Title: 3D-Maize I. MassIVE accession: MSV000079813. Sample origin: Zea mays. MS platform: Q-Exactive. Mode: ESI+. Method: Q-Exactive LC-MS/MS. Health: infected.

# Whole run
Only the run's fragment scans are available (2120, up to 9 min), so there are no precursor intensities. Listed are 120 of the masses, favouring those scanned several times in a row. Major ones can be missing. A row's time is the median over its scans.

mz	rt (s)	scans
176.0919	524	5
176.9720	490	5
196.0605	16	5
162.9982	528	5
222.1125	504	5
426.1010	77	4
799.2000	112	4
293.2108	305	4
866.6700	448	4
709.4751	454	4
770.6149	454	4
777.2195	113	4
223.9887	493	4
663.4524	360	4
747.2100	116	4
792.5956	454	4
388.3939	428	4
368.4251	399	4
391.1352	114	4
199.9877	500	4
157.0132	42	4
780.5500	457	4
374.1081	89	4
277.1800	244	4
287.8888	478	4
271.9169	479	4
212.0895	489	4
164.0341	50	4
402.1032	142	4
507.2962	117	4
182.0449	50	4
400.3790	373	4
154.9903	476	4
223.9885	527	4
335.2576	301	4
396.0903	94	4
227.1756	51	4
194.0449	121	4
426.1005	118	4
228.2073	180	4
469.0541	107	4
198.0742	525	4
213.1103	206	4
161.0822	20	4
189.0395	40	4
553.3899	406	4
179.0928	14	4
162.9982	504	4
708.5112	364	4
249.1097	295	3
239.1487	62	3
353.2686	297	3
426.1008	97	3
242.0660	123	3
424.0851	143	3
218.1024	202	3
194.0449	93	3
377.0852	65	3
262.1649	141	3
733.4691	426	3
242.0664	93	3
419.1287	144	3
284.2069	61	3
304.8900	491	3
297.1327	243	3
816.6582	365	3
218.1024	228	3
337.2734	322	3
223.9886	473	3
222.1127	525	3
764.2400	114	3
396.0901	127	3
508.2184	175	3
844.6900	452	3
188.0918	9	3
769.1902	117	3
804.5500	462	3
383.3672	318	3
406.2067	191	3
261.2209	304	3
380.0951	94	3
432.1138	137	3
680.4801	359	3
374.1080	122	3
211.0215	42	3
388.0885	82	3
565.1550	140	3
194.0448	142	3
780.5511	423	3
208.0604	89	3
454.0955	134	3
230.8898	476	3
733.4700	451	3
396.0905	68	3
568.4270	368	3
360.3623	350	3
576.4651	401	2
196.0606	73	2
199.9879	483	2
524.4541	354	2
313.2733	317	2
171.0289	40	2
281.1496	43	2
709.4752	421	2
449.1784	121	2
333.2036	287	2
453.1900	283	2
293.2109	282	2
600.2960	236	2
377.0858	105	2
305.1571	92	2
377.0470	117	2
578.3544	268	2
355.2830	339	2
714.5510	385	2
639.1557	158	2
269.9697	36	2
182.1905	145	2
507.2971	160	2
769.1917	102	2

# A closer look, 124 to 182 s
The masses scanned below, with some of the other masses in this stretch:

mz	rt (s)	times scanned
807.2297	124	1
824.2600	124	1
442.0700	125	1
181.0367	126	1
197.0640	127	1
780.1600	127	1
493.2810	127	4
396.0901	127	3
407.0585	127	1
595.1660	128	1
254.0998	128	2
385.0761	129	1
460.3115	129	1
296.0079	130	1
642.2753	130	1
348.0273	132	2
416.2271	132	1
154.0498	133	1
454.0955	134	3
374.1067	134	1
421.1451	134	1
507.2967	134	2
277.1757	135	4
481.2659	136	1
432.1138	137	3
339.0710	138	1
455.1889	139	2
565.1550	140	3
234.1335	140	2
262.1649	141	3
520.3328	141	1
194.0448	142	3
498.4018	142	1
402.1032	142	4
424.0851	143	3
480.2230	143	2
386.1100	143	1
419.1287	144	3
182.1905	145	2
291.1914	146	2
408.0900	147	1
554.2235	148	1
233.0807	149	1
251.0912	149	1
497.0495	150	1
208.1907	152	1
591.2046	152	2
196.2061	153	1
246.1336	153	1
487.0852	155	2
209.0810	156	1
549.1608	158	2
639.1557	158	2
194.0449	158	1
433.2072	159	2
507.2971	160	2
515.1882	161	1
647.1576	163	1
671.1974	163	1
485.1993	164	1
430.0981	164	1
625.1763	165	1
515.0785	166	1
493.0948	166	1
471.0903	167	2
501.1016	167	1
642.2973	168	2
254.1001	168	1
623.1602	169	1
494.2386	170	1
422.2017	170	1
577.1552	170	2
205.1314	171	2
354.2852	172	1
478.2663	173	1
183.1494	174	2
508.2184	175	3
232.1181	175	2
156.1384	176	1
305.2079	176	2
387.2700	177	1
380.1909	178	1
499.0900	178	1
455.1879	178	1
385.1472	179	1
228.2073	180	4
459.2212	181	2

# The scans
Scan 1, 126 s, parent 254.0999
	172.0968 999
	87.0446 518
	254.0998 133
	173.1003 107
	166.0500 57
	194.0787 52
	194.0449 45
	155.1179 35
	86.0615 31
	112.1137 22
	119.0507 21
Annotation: Tentatively 2-[acetyl(2-acetyloxyethyl)amino]ethyl acetate, CC(=O)OCCN(CCOC(C)=O)C(C)=O (C10H17NO5, [M+Na]+).
Ranked candidates for C10H17NO5 [M+Na]+: 2-[acetyl(2-acetyloxyethyl)amino]ethyl acetate, CC(=O)OCCN(CCOC(C)=O)C(C)=O 63%; other 37%
Peak assignments: 254.0998 precursor; 194.0787 C8H13NNaO3+ loss of C2H4O2; 172.0968 C8H14NO3+ loss of C2H3NaO2; 166.0500 C8H8NO3+; 87.0446 C4H7O2+ loss of C6H10NNaO3

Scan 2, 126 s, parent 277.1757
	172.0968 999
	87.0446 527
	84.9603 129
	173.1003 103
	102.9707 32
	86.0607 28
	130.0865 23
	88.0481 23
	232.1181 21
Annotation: Ion formula probably C12H25N2O5+.
Peak assignments: 172.0968 C8H14NO3+ loss of C4H11NO2; 87.0446 C4H7O2+ loss of C8H18N2O3

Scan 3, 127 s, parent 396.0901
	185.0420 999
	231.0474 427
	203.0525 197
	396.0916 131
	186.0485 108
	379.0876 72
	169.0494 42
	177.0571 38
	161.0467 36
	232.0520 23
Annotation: [M+Na]+ of C15H19NO10; probably DIMBOA + O-Hex, COc1ccc2c(c1)OC(OC1OC(CO)C(O)C(O)C1O)C(=O)N2O or a near isomer.
Peak assignments: 396.0916 precursor; 231.0474 C7H12NaO7+ loss of C8H7NO3; 203.0525 C6H12NaO6+ loss of C9H7NO4; 185.0420 C6H10NaO5+; 169.0494 C8H9O4+

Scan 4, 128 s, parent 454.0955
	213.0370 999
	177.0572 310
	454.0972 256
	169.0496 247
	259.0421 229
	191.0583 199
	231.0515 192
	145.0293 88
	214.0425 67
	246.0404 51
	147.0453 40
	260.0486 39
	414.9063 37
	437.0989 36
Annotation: Likely formula C17H21NO12 ([M+Na]+, ion C17H21NNaO12+). This ion alone may not settle the call.
Peak assignments: 454.0972 precursor; 259.0421 C8H12NaO8+ loss of C9H9NO4; 246.0404 C12H8NO5+; 231.0515 C10H10NNaO4+•; 213.0370 C7H10NaO6+; 191.0583 C10H9NO3+•; 177.0572 C13H7N+•; 169.0496 C8H9O4+; 147.0453 C9H7O2+; 145.0293 C9H5O2+

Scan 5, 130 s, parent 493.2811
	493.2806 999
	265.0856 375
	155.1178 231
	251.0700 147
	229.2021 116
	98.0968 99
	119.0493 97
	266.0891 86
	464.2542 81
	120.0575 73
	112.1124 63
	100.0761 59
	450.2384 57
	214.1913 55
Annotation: Tentatively O=C1C2c3cc(ccc3OC2c2ccc(O)cc2)C2CC(O)=NCCCN1CCCCNCCCN2 or a related isomer (C28H36N4O4, [M+H]+). Class: 2-arylbenzofuran flavonoids.
Ranked candidates for C28H36N4O4 [M+H]+: O=C1C2c3cc(ccc3OC2c2ccc(O)cc2)C2CC(O)=NCCCN1CCCCNCCCN2 35%; O=C1CC2NCCCNCCCCN(CCCN1)C(=O)C=Cc1ccc(O)c(c1)Oc1ccc2cc1 12%; O=C1CC2NCCCNCCCCN(CCCN1)C(=O)C1c3c(cccc32)OC1c1ccc(O)cc1 11%; O=C1CC2NCCCCNCCCN(CCCN1)C(=O)C1c3cc2ccc3OC1c1ccc(O)cc1 6%; other 36%
Peak assignments: 493.2806 precursor; 464.2542 C27H34N3O4+ loss of CH3N; 450.2384 C26H32N3O4+ loss of C2H5N; 265.0856 C17H13O3+; 251.0700 C16H11O3+; 229.2021 C11H25N4O+; 214.1913 C11H24N3O+; 155.1178 C8H15N2O+; 120.0575 C8H8O+•; 119.0493 C8H7O+; 112.1124 C7H14N+; 100.0761 C5H10NO+; 98.0968 C6H12N+

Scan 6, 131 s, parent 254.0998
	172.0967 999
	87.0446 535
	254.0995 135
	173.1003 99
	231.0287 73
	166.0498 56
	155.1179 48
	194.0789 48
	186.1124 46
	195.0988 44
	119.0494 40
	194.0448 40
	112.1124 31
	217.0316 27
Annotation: Tentatively 2-[acetyl(2-acetyloxyethyl)amino]ethyl acetate, CC(=O)OCCN(CCOC(C)=O)C(C)=O (C10H17NO5, [M+Na]+).
Ranked candidates for C10H17NO5 [M+Na]+: 2-[acetyl(2-acetyloxyethyl)amino]ethyl acetate, CC(=O)OCCN(CCOC(C)=O)C(C)=O 62%; other 38%
Peak assignments: 254.0995 precursor; 195.0988 C9H16NaO3+ loss of CHNO2; 194.0789 C8H13NNaO3+ loss of C2H4O2; 186.1124 C9H16NO3+ loss of CHNaO2; 172.0967 C8H14NO3+ loss of C2H3NaO2; 166.0498 C8H8NO3+; 87.0446 C4H7O2+ loss of C6H10NNaO3

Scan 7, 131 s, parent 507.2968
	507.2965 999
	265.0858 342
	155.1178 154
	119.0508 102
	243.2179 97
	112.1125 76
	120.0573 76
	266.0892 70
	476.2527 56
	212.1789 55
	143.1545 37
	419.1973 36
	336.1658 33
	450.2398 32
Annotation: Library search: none. Formula: undetermined. Small ions: 143.1545 C8H19N2+, 112.1125 C7H14N+.

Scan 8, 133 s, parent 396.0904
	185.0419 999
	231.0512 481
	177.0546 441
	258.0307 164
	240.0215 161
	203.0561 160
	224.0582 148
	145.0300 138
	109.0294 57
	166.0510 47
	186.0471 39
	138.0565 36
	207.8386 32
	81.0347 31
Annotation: Tentatively DIMBOA + O-Hex, COc1ccc2c(c1)OC(OC1OC(CO)C(O)C(O)C1O)C(=O)N2O or a related isomer (C15H19NO10, [M+Na]+). A better scan would help confirm this.
Peak assignments: 231.0512 C9H11O7+ loss of C6H8NNaO3; 203.0561 C8H11O6+ loss of C7H8NNaO4; 185.0419 C6H10NaO5+; 177.0546 C10H9O3+; 166.0510 C8H8NO3+; 109.0294 C6H5O2+

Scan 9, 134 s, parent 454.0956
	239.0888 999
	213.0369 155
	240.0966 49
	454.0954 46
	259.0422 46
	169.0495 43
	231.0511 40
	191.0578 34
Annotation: Likely formula C17H21NO12 ([M+Na]+, ion C17H21NNaO12+). This ion alone may not settle the call.
Peak assignments: 454.0954 precursor; 259.0422 C8H12NaO8+ loss of C9H9NO4; 239.0888 C10H16NaO5+; 213.0369 C7H10NaO6+; 169.0495 C8H9O4+

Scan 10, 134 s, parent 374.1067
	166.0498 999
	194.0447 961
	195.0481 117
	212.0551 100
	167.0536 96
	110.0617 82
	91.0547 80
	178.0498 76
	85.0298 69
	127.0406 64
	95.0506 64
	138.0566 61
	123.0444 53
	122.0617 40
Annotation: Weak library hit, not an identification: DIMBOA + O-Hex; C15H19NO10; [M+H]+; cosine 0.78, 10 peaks. Formula: undetermined. Losses from the precursor: C6H10O5 to 212.0551, C6H12O6 to 194.0447. Small ions: 123.0444 C7H7O2+, 91.0547 C7H7+.

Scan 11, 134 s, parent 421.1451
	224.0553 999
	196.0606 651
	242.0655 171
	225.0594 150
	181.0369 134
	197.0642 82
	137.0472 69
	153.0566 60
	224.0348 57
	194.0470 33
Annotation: [M+NH4]+ of C16H21NO11; probably COc1ccc2c(c1OC)OC(OC1OC(CO)C(O)C(O)C1O)C(=O)N2O or a near isomer. Class: Organooxygen compounds.
Peak assignments: 242.0655 C10H12NO6+ loss of C6H13NO5; 224.0553 C10H10NO5+ loss of C6H15NO6; 196.0606 C9H10NO4+; 181.0369 C8H7NO4+•

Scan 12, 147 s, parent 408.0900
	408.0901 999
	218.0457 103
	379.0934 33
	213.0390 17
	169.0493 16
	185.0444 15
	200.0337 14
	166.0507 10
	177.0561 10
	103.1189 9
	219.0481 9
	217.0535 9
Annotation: Ion formula probably C16H19NNaO10+.
Peak assignments: 408.0901 precursor; 218.0457 C11H8NO4+ loss of C5H11NaO6; 213.0390 C9H9O6+ loss of C7H10NNaO4; 200.0337 C11H6NO3+; 185.0444 C8H9O5+; 169.0493 C8H9O4+; 166.0507 C8H8NO3+

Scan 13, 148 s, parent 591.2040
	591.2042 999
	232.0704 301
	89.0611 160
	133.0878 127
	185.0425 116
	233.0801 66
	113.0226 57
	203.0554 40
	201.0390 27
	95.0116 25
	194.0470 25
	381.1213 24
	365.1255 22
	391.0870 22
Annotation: Likely formula C27H36O13 ([M+Na]+, ion C27H36NaO13+). A better scan would help confirm this.
Peak assignments: 591.2042 precursor; 232.0704 C11H13NaO4+•; 203.0554 C8H11O6+; 201.0390 C8H9O6+; 185.0425 C6H10NaO5+

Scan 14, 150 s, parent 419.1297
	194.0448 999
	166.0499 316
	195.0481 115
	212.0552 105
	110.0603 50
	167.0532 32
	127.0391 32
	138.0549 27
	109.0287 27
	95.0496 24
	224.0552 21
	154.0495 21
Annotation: Ion formula probably C16H23N2O11+.
Peak assignments: 212.0552 C9H10NO5+; 194.0448 C9H8NO4+; 166.0499 C8H8NO3+; 110.0603 C6H8NO+

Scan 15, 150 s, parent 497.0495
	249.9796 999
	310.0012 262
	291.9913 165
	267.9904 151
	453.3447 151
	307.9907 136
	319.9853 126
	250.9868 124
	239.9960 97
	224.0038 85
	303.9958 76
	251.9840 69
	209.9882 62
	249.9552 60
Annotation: Probably not a sample metabolite as such: iron adduct ion, FeC18H21N2O11+.

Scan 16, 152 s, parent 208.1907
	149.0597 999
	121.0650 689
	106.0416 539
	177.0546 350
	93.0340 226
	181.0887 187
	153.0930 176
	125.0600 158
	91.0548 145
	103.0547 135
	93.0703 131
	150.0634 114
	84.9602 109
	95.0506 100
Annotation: Ion formula probably C10H26NO3+. The call may need more than this one scan. Much of the strong signal is not assigned to this ion.

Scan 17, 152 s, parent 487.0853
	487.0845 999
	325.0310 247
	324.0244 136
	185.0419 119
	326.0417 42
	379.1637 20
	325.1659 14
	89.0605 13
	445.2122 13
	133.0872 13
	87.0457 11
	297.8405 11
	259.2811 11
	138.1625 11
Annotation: Tentatively Hyperoside, O=c1c(OC2OC(CO)C(O)C(O)C2O)c(-c2ccc(O)c(O)c2)oc2cc(O)cc(O)c12 or a related isomer (C21H20O12, [M+Na]+).
Peak assignments: 487.0845 precursor; 324.0244 C15H9NaO7+•; 185.0419 C6H10NaO5+; 133.0872 C6H13O3+; 89.0605 C4H9O2+

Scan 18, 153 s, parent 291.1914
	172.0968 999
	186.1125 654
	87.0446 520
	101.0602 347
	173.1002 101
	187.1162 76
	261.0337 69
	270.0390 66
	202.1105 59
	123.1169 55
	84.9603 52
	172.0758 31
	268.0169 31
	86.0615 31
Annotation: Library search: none. Ranked ion formulas (unconfirmed): C13H27N2O5+, score 0.57. If right, neutral C13H26N2O5, [M+H]+. Under C13H27N2O5+: fragments: 186.1125 C9H16NO3+, 172.0968 C8H14NO3+, 123.1169 C9H15+, 101.0602 C5H9O2+, 87.0446 C4H7O2+.

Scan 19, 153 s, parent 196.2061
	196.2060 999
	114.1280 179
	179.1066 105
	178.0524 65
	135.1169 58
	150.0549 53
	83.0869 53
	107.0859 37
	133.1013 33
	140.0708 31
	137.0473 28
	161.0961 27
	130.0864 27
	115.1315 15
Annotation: Tentatively N,N-Dicyclohexylmethylamine, CN(C1CCCCC1)C1CCCCC1 (C13H25N, [M+H]+).

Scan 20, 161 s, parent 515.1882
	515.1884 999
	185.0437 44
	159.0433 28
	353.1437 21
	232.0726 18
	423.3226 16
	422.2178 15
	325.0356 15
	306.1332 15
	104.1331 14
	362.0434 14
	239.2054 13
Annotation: Ion formula probably C25H32NaO10+. A better scan would help confirm this.

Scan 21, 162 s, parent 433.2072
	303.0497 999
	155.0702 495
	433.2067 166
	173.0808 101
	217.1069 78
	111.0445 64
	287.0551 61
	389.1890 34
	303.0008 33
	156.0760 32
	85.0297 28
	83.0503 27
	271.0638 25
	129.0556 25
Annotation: Ion formula probably C20H33O10+. Much of the strong signal is not assigned to this ion.

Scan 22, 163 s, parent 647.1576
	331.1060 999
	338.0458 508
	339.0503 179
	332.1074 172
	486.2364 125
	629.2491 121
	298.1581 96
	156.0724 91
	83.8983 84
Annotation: The ion is C28H32NaO16+. A better scan would help confirm this.

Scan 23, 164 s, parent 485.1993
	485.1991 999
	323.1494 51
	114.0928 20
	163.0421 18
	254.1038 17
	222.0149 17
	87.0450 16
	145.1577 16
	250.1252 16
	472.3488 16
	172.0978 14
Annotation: Ion formula probably C21H34NaO11+. A better scan would help confirm this.

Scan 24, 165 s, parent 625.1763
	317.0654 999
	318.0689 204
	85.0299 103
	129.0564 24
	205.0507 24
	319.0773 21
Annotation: Neutral formula C28H32O16 ([M+H]+); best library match isorhamnetin-3-O-rutinoside, SMILES COc1cc(-c2oc3cc(O)cc(O)c3c(=O)c2OC2OC(COC3OC(C)C(O)C(O)C3O)C(O)C(O)C2O)ccc1O. Stereochemistry is not determined.
Peak assignments: 317.0654 C16H13O7+

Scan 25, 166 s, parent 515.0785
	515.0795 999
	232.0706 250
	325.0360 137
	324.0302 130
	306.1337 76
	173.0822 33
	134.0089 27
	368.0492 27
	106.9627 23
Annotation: Likely formula C22H20O13 ([M+Na]+, ion C22H20NaO13+). Class: Flavonoids. A better scan would help confirm this.
Peak assignments: 515.0795 precursor; 325.0360 C17H9O7+ loss of C5H11NaO6; 232.0706 C11H13NaO4+•; 173.0822 C8H13O4+

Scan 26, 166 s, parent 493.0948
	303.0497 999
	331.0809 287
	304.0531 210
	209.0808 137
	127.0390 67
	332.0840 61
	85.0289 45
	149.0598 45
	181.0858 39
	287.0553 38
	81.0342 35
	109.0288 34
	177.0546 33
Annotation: Elutes with scan 25, and together they fit one molecule, C22H20O13, as [M+Na]+ there and [M+H]+ here. That would make the ion C22H21O13+.
Ranked candidates for C22H20O13 [M+H]+: O=COCC1OC(Oc2c(-c3ccc(O)c(O)c3)oc3cc(O)cc(O)c3c2=O)C(O)C(O)C1O (in silico) 6%; O=CC1(Oc2c(-c3ccc(O)c(O)c3)oc3cc(O)cc(O)c3c2=O)OC(CO)C(O)C(O)C1O 4%; other 90%
Peak assignments: 331.0809 C17H15O7+ loss of C5H6O6; 303.0497 C15H11O7+ loss of C7H10O6; 209.0808 C11H13O4+; 149.0598 C9H9O2+; 127.0390 C6H7O3+; 85.0289 C4H5O2+

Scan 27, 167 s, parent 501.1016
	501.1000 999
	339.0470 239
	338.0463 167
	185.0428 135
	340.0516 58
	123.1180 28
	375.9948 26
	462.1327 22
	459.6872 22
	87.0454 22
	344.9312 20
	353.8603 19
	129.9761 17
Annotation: Likely formula C22H22O12 ([M+Na]+, ion C22H22NaO12+). A better scan would help confirm this.
Ranked candidates for C22H22O12 [M+Na]+: Isorhamnetin-3-O-glucoside, COc1cc(-c2oc3cc(O)cc(O)c3c(=O)c2OC2OC(CO)C(O)C(O)C2O)ccc1O 7%; Rhamnetin 3-galactoside, COc1cc(O)c2c(=O)c(OC3OC(CO)C(O)C(O)C3O)c(-c3ccc(O)c(O)c3)oc2c1 6%; other 87%
Peak assignments: 501.1000 precursor; 339.0470 C16H12NaO7+ loss of C6H10O5; 185.0428 C6H10NaO5+; 123.1180 C9H15+

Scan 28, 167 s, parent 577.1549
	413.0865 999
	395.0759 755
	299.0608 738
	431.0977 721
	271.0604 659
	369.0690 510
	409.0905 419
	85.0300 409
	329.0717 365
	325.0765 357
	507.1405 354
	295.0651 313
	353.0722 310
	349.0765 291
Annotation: Likely formula C27H28O14 ([M+H]+, ion C27H29O14+). A better scan would help confirm this.
Peak assignments: 431.0977 C21H19O10+ loss of C6H10O4; 413.0865 C21H17O9+ loss of C6H12O5; 395.0759 C21H15O8+ loss of C6H14O6; 353.0722 C12H17O12+; 349.0765 C13H17O11+; 329.0717 C10H17O12+; 325.0765 C11H17O11+; 299.0608 C9H15O11+; 271.0604 C15H11O5+

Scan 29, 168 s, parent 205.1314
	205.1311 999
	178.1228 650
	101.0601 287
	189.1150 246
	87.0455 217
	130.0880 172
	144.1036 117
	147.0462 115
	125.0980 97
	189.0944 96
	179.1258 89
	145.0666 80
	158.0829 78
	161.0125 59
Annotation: The ion is C10H18N2NaO+. A better scan would help confirm this. Much of the strong signal is not assigned to this ion.

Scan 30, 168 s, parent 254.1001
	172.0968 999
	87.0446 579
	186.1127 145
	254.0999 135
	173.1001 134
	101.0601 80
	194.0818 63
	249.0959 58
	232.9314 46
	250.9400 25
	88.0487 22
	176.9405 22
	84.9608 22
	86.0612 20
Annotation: Tentatively 2-[acetyl(2-acetyloxyethyl)amino]ethyl acetate, CC(=O)OCCN(CCOC(C)=O)C(C)=O (C10H17NO5, [M+Na]+). Class: Carboxylic acids and derivatives.
Ranked candidates for C10H17NO5 [M+Na]+: 2-[acetyl(2-acetyloxyethyl)amino]ethyl acetate, CC(=O)OCCN(CCOC(C)=O)C(C)=O 64%; other 36%
Peak assignments: 254.0999 precursor; 194.0818 C10H12NO3+; 186.1127 C9H16NO3+ loss of CHNaO2; 172.0968 C8H14NO3+ loss of C2H3NaO2; 101.0601 C5H9O2+ loss of C5H8NNaO3; 87.0446 C4H7O2+ loss of C6H10NNaO3

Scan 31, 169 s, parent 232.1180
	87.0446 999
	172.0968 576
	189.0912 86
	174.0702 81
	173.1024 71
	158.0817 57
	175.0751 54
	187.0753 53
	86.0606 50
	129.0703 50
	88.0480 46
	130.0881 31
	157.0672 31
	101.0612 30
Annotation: Likely formula C10H17NO5 ([M+H]+, ion C10H18NO5+). Class: Carboxylic acids and derivatives. A better scan would help confirm this.
Ranked candidates for C10H17NO5 [M+H]+: 2-[acetyl(2-acetyloxyethyl)amino]ethyl acetate, CC(=O)OCCN(CCOC(C)=O)C(C)=O 14%; other 86%
Peak assignments: 172.0968 C8H14NO3+ loss of C2H4O2; 158.0817 C7H12NO3+ loss of C3H6O2; 87.0446 C4H7O2+ loss of C6H11NO3; 86.0606 C4H8NO+ loss of C6H10O4

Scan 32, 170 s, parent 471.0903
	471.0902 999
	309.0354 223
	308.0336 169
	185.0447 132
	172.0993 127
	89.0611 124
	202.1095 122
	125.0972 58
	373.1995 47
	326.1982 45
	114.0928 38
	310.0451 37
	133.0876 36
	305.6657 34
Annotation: The ion is C21H20NaO11+.

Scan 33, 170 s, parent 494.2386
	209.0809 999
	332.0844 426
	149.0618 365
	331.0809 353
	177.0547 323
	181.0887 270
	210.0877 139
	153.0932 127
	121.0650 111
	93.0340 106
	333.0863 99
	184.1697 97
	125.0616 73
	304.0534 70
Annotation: The ion is C25H36NO9+. A better scan would help confirm this.
Peak assignments: 209.0809 C11H13O4+; 184.1697 C11H22NO+; 181.0887 C13H11N+•; 177.0547 C10H9O3+; 121.0650 C8H9O+; 93.0340 C6H5O+

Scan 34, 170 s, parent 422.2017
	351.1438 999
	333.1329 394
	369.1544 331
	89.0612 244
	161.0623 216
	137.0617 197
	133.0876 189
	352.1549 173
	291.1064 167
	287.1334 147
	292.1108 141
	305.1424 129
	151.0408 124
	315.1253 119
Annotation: Ion formula probably C18H32NO10+.
Peak assignments: 369.1544 C18H25O8+ loss of 2 H2O + NH3; 351.1438 C18H23O7+; 333.1329 C18H21O6+; 287.1334 C10H23O9+ loss of C8H9NO

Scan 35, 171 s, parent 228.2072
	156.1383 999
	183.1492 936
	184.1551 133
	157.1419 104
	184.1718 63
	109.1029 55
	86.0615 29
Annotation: Ion formula probably C12H26N3O+. A better scan would help confirm this.
Peak assignments: 183.1492 C10H19N2O+ loss of C2H7N; 156.1383 C9H18NO+ loss of C3H8N2

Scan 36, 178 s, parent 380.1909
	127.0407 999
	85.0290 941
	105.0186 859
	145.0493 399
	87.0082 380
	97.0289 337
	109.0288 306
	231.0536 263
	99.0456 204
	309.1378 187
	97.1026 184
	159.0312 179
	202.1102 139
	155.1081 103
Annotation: Likely formula C16H26O9 ([M+NH4]+, ion C16H30NO9+).
Peak assignments: 159.0312 C9H5NO2+•; 145.0493 C6H9O4+; 109.0288 C6H5O2+; 105.0186 C3H5O4+; 97.0289 C5H5O2+; 87.0082 C3H3O3+; 85.0290 C4H5O2+

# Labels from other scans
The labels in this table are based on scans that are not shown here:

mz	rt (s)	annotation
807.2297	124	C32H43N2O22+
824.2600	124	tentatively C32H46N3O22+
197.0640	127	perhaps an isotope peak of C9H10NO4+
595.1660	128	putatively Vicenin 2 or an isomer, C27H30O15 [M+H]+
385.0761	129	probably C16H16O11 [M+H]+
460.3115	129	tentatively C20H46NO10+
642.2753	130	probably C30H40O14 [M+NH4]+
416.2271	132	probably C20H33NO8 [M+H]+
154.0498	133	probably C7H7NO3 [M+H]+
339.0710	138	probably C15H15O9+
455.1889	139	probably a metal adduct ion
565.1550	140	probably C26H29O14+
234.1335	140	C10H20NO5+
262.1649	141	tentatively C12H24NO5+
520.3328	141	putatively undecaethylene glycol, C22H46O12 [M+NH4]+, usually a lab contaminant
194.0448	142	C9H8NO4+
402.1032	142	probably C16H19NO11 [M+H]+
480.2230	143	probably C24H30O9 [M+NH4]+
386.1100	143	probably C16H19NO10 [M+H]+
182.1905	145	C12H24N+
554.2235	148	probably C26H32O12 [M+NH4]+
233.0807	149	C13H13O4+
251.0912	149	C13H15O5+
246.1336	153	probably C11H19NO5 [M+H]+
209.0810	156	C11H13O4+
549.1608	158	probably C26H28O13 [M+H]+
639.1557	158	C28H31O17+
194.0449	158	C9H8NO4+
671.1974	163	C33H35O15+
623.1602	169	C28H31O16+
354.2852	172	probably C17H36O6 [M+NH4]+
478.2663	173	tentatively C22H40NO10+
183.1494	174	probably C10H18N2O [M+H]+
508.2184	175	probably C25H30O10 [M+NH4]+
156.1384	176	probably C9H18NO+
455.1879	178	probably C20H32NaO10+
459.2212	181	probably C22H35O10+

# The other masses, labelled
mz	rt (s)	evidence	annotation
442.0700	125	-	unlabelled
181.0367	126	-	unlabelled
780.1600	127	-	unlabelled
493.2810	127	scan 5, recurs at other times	tentatively O=C1C2c3cc(ccc3OC2c2ccc(O)cc2)C2CC(O)=NCCCN1CCCCNCCCN2 or an isomer, C28H36N4O4 [M+H]+ (perhaps background, or a peak's tail)
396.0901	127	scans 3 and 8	likely DIMBOA + O-Hex or an isomer, C15H19NO10 [M+Na]+
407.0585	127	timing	probably [M+Na]+ of the molecule that gives 385.0761 (C16H16O11)
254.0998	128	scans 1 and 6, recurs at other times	tentatively 2-[acetyl(2-acetyloxyethyl)amino]ethyl acetate, C10H17NO5 [M+Na]+, usually a lab contaminant (perhaps background, or a peak's tail)
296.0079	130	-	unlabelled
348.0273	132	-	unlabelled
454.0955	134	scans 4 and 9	probably C17H21NO12 [M+Na]+
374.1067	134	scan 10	unlabelled
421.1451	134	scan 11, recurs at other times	likely COc1ccc2c(c1OC)OC(OC1OC(CO)C(O)C(O)C1O)C(=O)N2O or an isomer, C16H21NO11 [M+NH4]+ (perhaps background, or a peak's tail)
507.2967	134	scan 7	unlabelled
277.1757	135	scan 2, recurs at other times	tentatively C12H25N2O5+ (perhaps background, or a peak's tail)
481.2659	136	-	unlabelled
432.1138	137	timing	probably [M+H]+ of the molecule that gives 454.0955 (C17H21NO12)
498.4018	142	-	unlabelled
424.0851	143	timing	probably [M+Na]+ of the molecule that gives 402.1032 (C16H19NO11)
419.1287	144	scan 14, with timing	probably [M+NH4]+ of the molecule that gives 402.1032 (C16H19NO11)
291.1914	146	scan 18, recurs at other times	unlabelled (perhaps background, or a peak's tail)
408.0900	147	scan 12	tentatively C16H19NNaO10+
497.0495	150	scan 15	probably an iron adduct ion
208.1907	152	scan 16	tentatively C10H26NO3+ (the spectrum may be mixed)
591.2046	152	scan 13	probably C27H36O13 [M+Na]+
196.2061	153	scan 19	tentatively N,N-Dicyclohexylmethylamine, C13H25N [M+H]+, usually a lab contaminant
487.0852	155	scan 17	tentatively Hyperoside or an isomer, C21H20O12 [M+Na]+
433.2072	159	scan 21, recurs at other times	tentatively C20H33O10+ (the spectrum may be mixed) (perhaps background, or a peak's tail)
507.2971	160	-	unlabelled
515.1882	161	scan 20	tentatively C25H32NaO10+
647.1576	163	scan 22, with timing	probably [M+Na]+ of the molecule that gives 625.1763 (putatively isorhamnetin-3-O-rutinoside or an isomer)
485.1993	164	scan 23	tentatively C21H34NaO11+
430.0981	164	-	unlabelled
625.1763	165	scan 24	putatively isorhamnetin-3-O-rutinoside or an isomer, C28H32O16 [M+H]+
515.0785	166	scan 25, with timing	probably [M+Na]+ of the molecule that gives 493.0948 (C22H20O13)
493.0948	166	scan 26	probably C22H20O13 [M+H]+
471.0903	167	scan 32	probably C21H20NaO11+
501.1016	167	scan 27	probably C22H22O12 [M+Na]+
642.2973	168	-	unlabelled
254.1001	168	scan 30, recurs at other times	tentatively 2-[acetyl(2-acetyloxyethyl)amino]ethyl acetate, C10H17NO5 [M+Na]+, usually a lab contaminant (perhaps background, or a peak's tail)
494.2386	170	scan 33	probably C25H36NO9+
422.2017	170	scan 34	tentatively C18H32NO10+
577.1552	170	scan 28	probably C27H28O14 [M+H]+
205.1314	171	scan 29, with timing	probably [M+Na]+ of the molecule that gives 183.1494 (C10H18N2O)
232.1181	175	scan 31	probably C10H17NO5 [M+H]+
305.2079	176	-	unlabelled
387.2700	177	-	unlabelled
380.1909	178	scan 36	probably C16H26O9 [M+NH4]+
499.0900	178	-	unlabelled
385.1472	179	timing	probably [M+Na]+ of the molecule that gives 380.1909 (C16H26O9)
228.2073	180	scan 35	tentatively C12H26N3O+

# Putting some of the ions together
- At 129 s, 2 masses probably come from one molecule, C16H16O11: 385.0761 [M+H]+ and 407.0585 [M+Na]+.
- At 134 s, 2 masses probably come from one molecule, C17H21NO12: 454.0955 [M+Na]+ and 432.1138 [M+H]+.
- At 142 s, 3 masses probably come from one molecule, C16H19NO11: 402.1032 [M+H]+, 424.0851 [M+Na]+ and 419.1287 [M+NH4]+.
- At 165 s, 2 masses probably come from one molecule, putatively isorhamnetin-3-O-rutinoside or an isomer (C28H32O16): 625.1763 [M+H]+ and 647.1576 [M+Na]+.
- At 166 s, 2 masses probably come from one molecule, C22H20O13: 493.0948 [M+H]+ and 515.0785 [M+Na]+.
- At 174 s, 2 masses probably come from one molecule, C10H18N2O: 183.1494 [M+H]+ and 205.1314 [M+Na]+.
- At 178 s, 2 masses probably come from one molecule, C16H26O9: 380.1909 [M+NH4]+ and 385.1472 [M+Na]+.